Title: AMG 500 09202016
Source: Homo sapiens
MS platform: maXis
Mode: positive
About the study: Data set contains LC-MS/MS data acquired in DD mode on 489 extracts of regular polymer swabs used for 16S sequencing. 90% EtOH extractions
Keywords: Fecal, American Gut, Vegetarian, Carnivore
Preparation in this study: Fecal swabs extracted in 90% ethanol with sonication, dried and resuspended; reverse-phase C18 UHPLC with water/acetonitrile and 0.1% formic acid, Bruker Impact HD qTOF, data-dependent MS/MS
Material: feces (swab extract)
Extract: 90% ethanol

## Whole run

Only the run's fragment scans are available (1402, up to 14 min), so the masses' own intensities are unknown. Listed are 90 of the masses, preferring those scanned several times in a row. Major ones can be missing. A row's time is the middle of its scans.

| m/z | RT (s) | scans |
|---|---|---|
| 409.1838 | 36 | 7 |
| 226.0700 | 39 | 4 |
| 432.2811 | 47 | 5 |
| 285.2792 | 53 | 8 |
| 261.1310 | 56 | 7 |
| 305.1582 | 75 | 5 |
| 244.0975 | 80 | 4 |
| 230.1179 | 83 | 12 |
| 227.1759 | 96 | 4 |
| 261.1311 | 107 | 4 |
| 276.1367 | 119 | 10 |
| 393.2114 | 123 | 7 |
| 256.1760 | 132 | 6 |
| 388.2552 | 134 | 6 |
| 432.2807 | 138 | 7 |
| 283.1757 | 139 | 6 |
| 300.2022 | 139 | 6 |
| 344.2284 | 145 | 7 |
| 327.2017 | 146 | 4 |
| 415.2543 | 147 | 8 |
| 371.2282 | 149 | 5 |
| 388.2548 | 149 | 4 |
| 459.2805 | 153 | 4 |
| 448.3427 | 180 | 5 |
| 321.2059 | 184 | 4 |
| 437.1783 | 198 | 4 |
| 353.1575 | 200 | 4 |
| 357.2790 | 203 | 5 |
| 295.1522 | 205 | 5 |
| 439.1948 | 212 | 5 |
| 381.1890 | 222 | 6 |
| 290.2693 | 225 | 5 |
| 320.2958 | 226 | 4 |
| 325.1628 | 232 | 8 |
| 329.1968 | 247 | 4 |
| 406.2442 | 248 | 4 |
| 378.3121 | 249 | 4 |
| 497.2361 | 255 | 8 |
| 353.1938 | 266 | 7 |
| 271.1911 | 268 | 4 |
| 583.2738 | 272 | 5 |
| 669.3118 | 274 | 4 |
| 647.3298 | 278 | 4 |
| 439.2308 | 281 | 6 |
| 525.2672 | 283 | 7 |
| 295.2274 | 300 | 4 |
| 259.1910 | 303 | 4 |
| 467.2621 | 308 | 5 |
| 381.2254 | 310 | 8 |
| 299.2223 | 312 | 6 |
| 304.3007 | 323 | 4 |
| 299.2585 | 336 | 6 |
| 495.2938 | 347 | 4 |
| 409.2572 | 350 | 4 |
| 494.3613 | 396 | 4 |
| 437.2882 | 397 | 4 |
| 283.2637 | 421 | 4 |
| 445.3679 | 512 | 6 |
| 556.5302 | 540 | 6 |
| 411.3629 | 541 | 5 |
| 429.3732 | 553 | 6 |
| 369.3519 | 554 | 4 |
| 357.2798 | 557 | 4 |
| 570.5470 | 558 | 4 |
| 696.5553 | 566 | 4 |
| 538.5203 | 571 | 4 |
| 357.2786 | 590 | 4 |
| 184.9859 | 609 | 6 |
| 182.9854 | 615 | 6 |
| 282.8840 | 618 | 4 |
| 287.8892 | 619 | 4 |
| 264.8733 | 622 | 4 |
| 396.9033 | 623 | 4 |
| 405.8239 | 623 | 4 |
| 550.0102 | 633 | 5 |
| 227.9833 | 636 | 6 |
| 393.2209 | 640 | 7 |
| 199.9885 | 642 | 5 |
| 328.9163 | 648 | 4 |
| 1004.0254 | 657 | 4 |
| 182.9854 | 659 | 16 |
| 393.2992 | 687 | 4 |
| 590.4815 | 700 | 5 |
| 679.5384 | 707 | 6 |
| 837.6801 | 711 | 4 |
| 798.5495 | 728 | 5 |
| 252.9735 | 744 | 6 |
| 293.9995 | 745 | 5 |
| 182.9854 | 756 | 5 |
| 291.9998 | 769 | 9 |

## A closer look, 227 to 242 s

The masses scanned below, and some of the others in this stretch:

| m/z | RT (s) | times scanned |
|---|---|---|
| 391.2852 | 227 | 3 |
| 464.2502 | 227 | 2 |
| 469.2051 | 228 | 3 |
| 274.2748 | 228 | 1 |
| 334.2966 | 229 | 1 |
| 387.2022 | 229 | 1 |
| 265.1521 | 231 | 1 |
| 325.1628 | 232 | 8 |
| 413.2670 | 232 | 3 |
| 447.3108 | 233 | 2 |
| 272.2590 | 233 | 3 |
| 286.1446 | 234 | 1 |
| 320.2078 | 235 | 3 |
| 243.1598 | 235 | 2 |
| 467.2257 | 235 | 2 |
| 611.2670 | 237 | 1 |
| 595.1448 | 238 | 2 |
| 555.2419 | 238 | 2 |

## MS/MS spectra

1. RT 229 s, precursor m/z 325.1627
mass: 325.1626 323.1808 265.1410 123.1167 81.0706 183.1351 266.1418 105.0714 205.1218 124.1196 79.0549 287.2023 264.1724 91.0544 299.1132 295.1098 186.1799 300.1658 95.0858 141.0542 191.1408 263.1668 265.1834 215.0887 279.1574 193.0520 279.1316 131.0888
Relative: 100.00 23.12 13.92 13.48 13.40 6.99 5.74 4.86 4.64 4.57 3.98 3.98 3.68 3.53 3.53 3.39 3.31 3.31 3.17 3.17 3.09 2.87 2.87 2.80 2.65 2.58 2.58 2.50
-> Ion formula probably C15H26NaO6+.

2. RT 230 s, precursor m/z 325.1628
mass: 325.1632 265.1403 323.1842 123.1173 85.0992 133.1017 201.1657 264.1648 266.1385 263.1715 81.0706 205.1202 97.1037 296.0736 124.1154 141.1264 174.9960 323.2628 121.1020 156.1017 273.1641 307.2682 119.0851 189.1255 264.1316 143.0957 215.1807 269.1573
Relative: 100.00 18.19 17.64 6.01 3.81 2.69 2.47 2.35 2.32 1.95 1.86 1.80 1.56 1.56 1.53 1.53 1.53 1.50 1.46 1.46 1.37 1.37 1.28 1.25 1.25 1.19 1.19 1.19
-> Ion formula probably C15H26NaO6+.

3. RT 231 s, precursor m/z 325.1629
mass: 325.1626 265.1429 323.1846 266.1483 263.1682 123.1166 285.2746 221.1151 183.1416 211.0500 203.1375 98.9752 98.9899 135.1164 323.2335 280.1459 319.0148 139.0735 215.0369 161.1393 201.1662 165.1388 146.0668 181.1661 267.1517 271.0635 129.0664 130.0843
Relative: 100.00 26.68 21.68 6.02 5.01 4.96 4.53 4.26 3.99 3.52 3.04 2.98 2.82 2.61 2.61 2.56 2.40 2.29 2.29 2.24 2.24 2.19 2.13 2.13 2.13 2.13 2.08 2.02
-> Ion formula probably C15H26NaO6+. This scan alone may not settle the call.

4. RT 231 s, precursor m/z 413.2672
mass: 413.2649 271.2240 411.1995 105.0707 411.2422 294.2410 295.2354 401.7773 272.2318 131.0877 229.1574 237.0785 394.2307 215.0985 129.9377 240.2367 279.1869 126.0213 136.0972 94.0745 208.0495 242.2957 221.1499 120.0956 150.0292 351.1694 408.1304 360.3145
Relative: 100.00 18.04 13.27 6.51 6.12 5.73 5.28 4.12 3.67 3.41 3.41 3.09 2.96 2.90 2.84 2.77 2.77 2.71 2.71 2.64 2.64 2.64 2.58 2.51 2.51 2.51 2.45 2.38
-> Ion formula probably C24H38NaO4+. This scan alone may not settle the call.

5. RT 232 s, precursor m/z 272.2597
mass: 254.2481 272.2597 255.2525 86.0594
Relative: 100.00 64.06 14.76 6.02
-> Ion formula probably C16H34NO2+. This scan alone may not settle the call. Estimated probability 0.89.
Fragment ions:
- 86.0594 C4H8NO+
- 254.2481 C16H32NO+ (loss of H2O)
- 272.2597 precursor

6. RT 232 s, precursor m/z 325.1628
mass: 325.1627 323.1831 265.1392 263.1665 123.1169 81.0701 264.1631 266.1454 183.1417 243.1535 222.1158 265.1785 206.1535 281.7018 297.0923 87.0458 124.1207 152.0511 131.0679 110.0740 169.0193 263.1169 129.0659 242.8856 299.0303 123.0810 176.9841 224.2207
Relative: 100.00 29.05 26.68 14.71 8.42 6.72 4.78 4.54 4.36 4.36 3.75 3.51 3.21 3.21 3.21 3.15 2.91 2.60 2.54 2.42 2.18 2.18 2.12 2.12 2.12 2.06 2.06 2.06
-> Ion formula probably C15H26NaO6+. This scan alone may not settle the call.

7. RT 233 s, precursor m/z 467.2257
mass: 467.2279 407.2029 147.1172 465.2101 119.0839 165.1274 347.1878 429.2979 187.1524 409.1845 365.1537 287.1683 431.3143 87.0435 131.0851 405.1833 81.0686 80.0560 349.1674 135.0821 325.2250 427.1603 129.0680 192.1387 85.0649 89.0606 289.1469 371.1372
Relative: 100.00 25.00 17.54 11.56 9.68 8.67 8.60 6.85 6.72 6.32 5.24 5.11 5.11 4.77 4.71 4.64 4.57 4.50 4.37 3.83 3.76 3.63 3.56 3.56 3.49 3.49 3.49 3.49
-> Ion formula probably C22H36NaO9+.

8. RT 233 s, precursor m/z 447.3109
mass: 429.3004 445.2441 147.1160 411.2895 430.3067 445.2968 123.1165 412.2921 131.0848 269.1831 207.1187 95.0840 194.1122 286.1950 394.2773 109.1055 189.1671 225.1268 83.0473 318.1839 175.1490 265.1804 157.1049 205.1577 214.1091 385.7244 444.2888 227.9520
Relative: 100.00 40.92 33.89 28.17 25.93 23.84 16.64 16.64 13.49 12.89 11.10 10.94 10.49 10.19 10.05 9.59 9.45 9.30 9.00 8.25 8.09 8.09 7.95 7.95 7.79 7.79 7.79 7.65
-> Ion formula C27H43O5+; adduct and structure open. Estimated probability 0.97.
Fragment ions:
- 123.1165 C9H15+
- 131.0848 C10H11+
- 147.1160 C11H15+
- 175.1490 C13H19+
- 205.1577 C14H21O+
- 225.1268 C16H17O+
- 265.1804 C16H25O3+
- 411.2895 C27H39O3+ (loss of 2 H2O)
- 429.3004 C27H41O4+ (loss of H2O)
Possible structures for C27H42O5 [M+H]+ (probability):
- 32% CC1CCC2(OC1)OC1CC3C4CCC5CC(O)CCC5(C)C4C(=O)C(O)C3(C)C1C2C
- 12% CC1CCC2(OC1)OC1CC3C4CC(=O)C5(O)CC(O)CCC5(C)C4CCC3(C)C1C2C
- 5% Leontogenin, CC1CCC2(OC1)OC1CC3C4C(CCC3(C)C1C2C)C1(C)CCC(O)CC1(O)C4C=O
- 4% CC(CCC(=O)O)C1CCC2(C)C3C(=O)CC4C(C)(C)C(O)CCC4(C)C3C(=O)CC12C
- 47% not listed

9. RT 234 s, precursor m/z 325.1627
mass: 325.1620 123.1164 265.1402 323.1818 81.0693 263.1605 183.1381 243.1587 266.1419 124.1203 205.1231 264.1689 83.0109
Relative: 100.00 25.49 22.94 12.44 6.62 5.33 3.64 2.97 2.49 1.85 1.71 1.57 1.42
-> Likely formula C15H26O6 ([M+Na]+, ion C15H26NaO6+). Estimated probability 0.99.
Fragment ions:
- 81.0693 C6H9+
- 83.0109 C2H4NaO2+
- 123.1164 C9H15+
- 183.1381 C11H19O2+
- 205.1231 C13H17O2+
- 243.1587 C13H23O4+ (loss of C2H3NaO2)
- 265.1402 C13H22NaO4+ (loss of C2H4O2)
- 325.1620 precursor
Possible structures for C15H26O6 [M+Na]+ (probability):
- 8% 2,2-bis(acetyloxymethyl)heptyl acetate, CCCCCC(COC(C)=O)(COC(C)=O)COC(C)=O
- 8% (3,6-diacetyloxy-2,4-dimethylheptyl) acetate, CC(=O)OCC(C)C(OC(C)=O)C(C)CC(C)OC(C)=O
- 84% not listed

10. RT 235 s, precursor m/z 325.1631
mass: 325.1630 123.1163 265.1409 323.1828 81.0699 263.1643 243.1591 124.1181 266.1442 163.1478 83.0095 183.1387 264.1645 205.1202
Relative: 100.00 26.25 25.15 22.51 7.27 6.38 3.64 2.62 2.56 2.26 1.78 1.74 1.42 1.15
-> Likely formula C15H26O6 ([M+Na]+, ion C15H26NaO6+). Estimated probability 0.99.
Fragment ions:
- 81.0699 C6H9+
- 83.0095 C2H4NaO2+
- 123.1163 C9H15+
- 163.1478 C12H19+
- 183.1387 C11H19O2+
- 205.1202 C11H18NaO2+
- 243.1591 C13H23O4+ (loss of C2H3NaO2)
- 265.1409 C13H22NaO4+ (loss of C2H4O2)
- 325.1630 precursor
Possible structures for C15H26O6 [M+Na]+ (probability):
- 8% 2,2-bis(acetyloxymethyl)heptyl acetate, CCCCCC(COC(C)=O)(COC(C)=O)COC(C)=O
- 8% (3,6-diacetyloxy-2,4-dimethylheptyl) acetate, CC(=O)OCC(C)C(OC(C)=O)C(C)CC(C)OC(C)=O
- 84% not listed

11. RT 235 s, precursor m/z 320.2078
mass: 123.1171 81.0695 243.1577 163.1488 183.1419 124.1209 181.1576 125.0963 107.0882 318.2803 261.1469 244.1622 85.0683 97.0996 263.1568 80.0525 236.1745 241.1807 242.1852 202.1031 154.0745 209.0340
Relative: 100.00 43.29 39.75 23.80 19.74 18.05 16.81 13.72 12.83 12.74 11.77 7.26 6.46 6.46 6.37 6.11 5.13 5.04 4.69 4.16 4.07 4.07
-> Elutes with scan 9, and together they fit one molecule, C15H26O6, as [M+Na]+ there and [M+NH4]+ here. Going by this scan only: By mass alone: 125.0963 C8H13O+, 123.1171 C9H15+, 81.0695 C6H9+. No formula scored well. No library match.

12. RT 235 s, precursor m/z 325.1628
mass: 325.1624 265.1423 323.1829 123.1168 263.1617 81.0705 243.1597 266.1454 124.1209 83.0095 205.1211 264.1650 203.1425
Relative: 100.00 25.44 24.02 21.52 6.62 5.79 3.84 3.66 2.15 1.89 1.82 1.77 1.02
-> Likely formula C15H26O6 ([M+Na]+, ion C15H26NaO6+).

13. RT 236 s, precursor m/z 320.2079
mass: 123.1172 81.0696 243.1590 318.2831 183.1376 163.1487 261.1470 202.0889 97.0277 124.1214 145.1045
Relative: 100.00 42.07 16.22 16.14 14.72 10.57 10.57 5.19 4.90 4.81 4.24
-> Elutes with scan 9, and together they fit one molecule, C15H26O6, as [M+Na]+ there and [M+NH4]+ here. So this ion is probably C15H30NO6+.
Fragment ions:
- 81.0696 C6H9+
- 97.0277 C5H5O2+
- 123.1172 C9H15+
- 163.1487 C12H19+
- 183.1376 C11H19O2+
- 243.1590 C13H23O4+ (loss of C2H7NO2)

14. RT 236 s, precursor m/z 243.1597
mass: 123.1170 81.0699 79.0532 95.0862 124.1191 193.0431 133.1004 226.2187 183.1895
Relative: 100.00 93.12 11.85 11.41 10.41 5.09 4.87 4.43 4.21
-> Likely formula C13H22O4 ([M+H]+, ion C13H23O4+). This scan alone may not settle the call. Estimated probability 0.86.
Fragment ions:
- 81.0699 C6H9+
- 95.0862 C7H11+
- 123.1170 C9H15+
- 133.1004 C10H13+

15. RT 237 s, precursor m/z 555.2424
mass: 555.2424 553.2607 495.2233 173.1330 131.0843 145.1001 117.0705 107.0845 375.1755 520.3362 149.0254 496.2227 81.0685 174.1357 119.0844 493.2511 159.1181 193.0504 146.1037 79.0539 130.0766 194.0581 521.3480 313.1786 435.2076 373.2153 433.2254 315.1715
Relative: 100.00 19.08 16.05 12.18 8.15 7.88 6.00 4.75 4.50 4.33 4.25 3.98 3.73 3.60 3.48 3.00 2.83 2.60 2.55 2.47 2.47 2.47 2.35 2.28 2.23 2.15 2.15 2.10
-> By mass alone: 173.1330 C13H17+, 117.0705 C9H9+, 79.0539 C6H7+. No formula scored well. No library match.

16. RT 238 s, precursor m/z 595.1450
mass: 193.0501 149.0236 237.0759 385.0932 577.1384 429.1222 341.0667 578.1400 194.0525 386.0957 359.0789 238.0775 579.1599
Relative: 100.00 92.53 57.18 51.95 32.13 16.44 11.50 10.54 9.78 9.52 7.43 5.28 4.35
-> [M+H]+ of C30H26O13; best candidate, uncertain: O=C(O)c1ccc(C(=O)OCCOC(=O)c2ccc(C(=O)OCCOC(=O)c3ccc(C(=O)OCCO)cc3)cc2)cc1. Estimated probability 0.60.
Fragment ions:
- 149.0236 C8H5O3+
- 193.0501 C10H9O4+
- 237.0759 C12H13O5+
- 341.0667 C18H13O7+
- 385.0932 C20H17O8+
Possible structures for C30H26O13 [M+H]+ (probability):
- 60% O=C(O)c1ccc(C(=O)OCCOC(=O)c2ccc(C(=O)OCCOC(=O)c3ccc(C(=O)OCCO)cc3)cc2)cc1
- 40% not listed

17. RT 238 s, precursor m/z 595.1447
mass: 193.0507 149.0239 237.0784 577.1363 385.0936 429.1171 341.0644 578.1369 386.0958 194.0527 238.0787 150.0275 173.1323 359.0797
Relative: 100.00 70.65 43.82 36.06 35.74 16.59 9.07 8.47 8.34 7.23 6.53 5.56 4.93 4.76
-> Formula C30H17F3N8O3 ([M+H]+), rings plus double bonds: 25. No structure assigned.
Fragment ions:
- 149.0239 C8H5O3+
- 237.0784 C10H10FN4O2+
- 577.1363 C30H16F3N8O2+ (loss of H2O)

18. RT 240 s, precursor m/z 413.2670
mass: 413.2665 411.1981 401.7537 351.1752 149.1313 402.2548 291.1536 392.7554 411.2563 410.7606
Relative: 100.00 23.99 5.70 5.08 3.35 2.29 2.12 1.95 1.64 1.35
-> Ion formula probably C24H38NaO4+. This scan alone may not settle the call.

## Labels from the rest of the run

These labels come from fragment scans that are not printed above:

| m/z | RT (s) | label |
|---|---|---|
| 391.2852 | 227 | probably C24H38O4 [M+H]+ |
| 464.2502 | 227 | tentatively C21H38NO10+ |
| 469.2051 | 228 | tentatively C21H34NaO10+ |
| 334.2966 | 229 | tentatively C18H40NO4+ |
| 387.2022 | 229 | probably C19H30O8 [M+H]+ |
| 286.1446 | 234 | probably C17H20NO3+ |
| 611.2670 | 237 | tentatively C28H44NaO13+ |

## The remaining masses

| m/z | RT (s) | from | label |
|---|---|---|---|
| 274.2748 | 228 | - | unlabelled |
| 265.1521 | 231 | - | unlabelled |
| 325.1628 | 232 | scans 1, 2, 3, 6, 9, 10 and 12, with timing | probably [M+Na]+ of the molecule that gives 320.2078 (C15H26O6) |
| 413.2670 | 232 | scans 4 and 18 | tentatively C24H38NaO4+ |
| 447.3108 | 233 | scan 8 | C27H43O5+ |
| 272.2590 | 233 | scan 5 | tentatively C16H34NO2+ |
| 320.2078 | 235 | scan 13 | probably C15H26O6 [M+NH4]+ |
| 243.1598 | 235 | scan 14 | probably C13H22O4 [M+H]+ |
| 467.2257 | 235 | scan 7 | tentatively C22H36NaO9+ |
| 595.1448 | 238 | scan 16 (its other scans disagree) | tentatively O=C(O)c1ccc(C(=O)OCCOC(=O)c2ccc(C(=O)OCCOC(=O)c3ccc(C(=O)OCCO)cc3)cc2)cc1, C30H26O13 [M+H]+, usually a lab contaminant |
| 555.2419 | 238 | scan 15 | unlabelled |

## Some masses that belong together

- At 235 s, 2 masses probably come from one molecule, C15H26O6: 320.2078 [M+NH4]+ and 325.1628 [M+Na]+.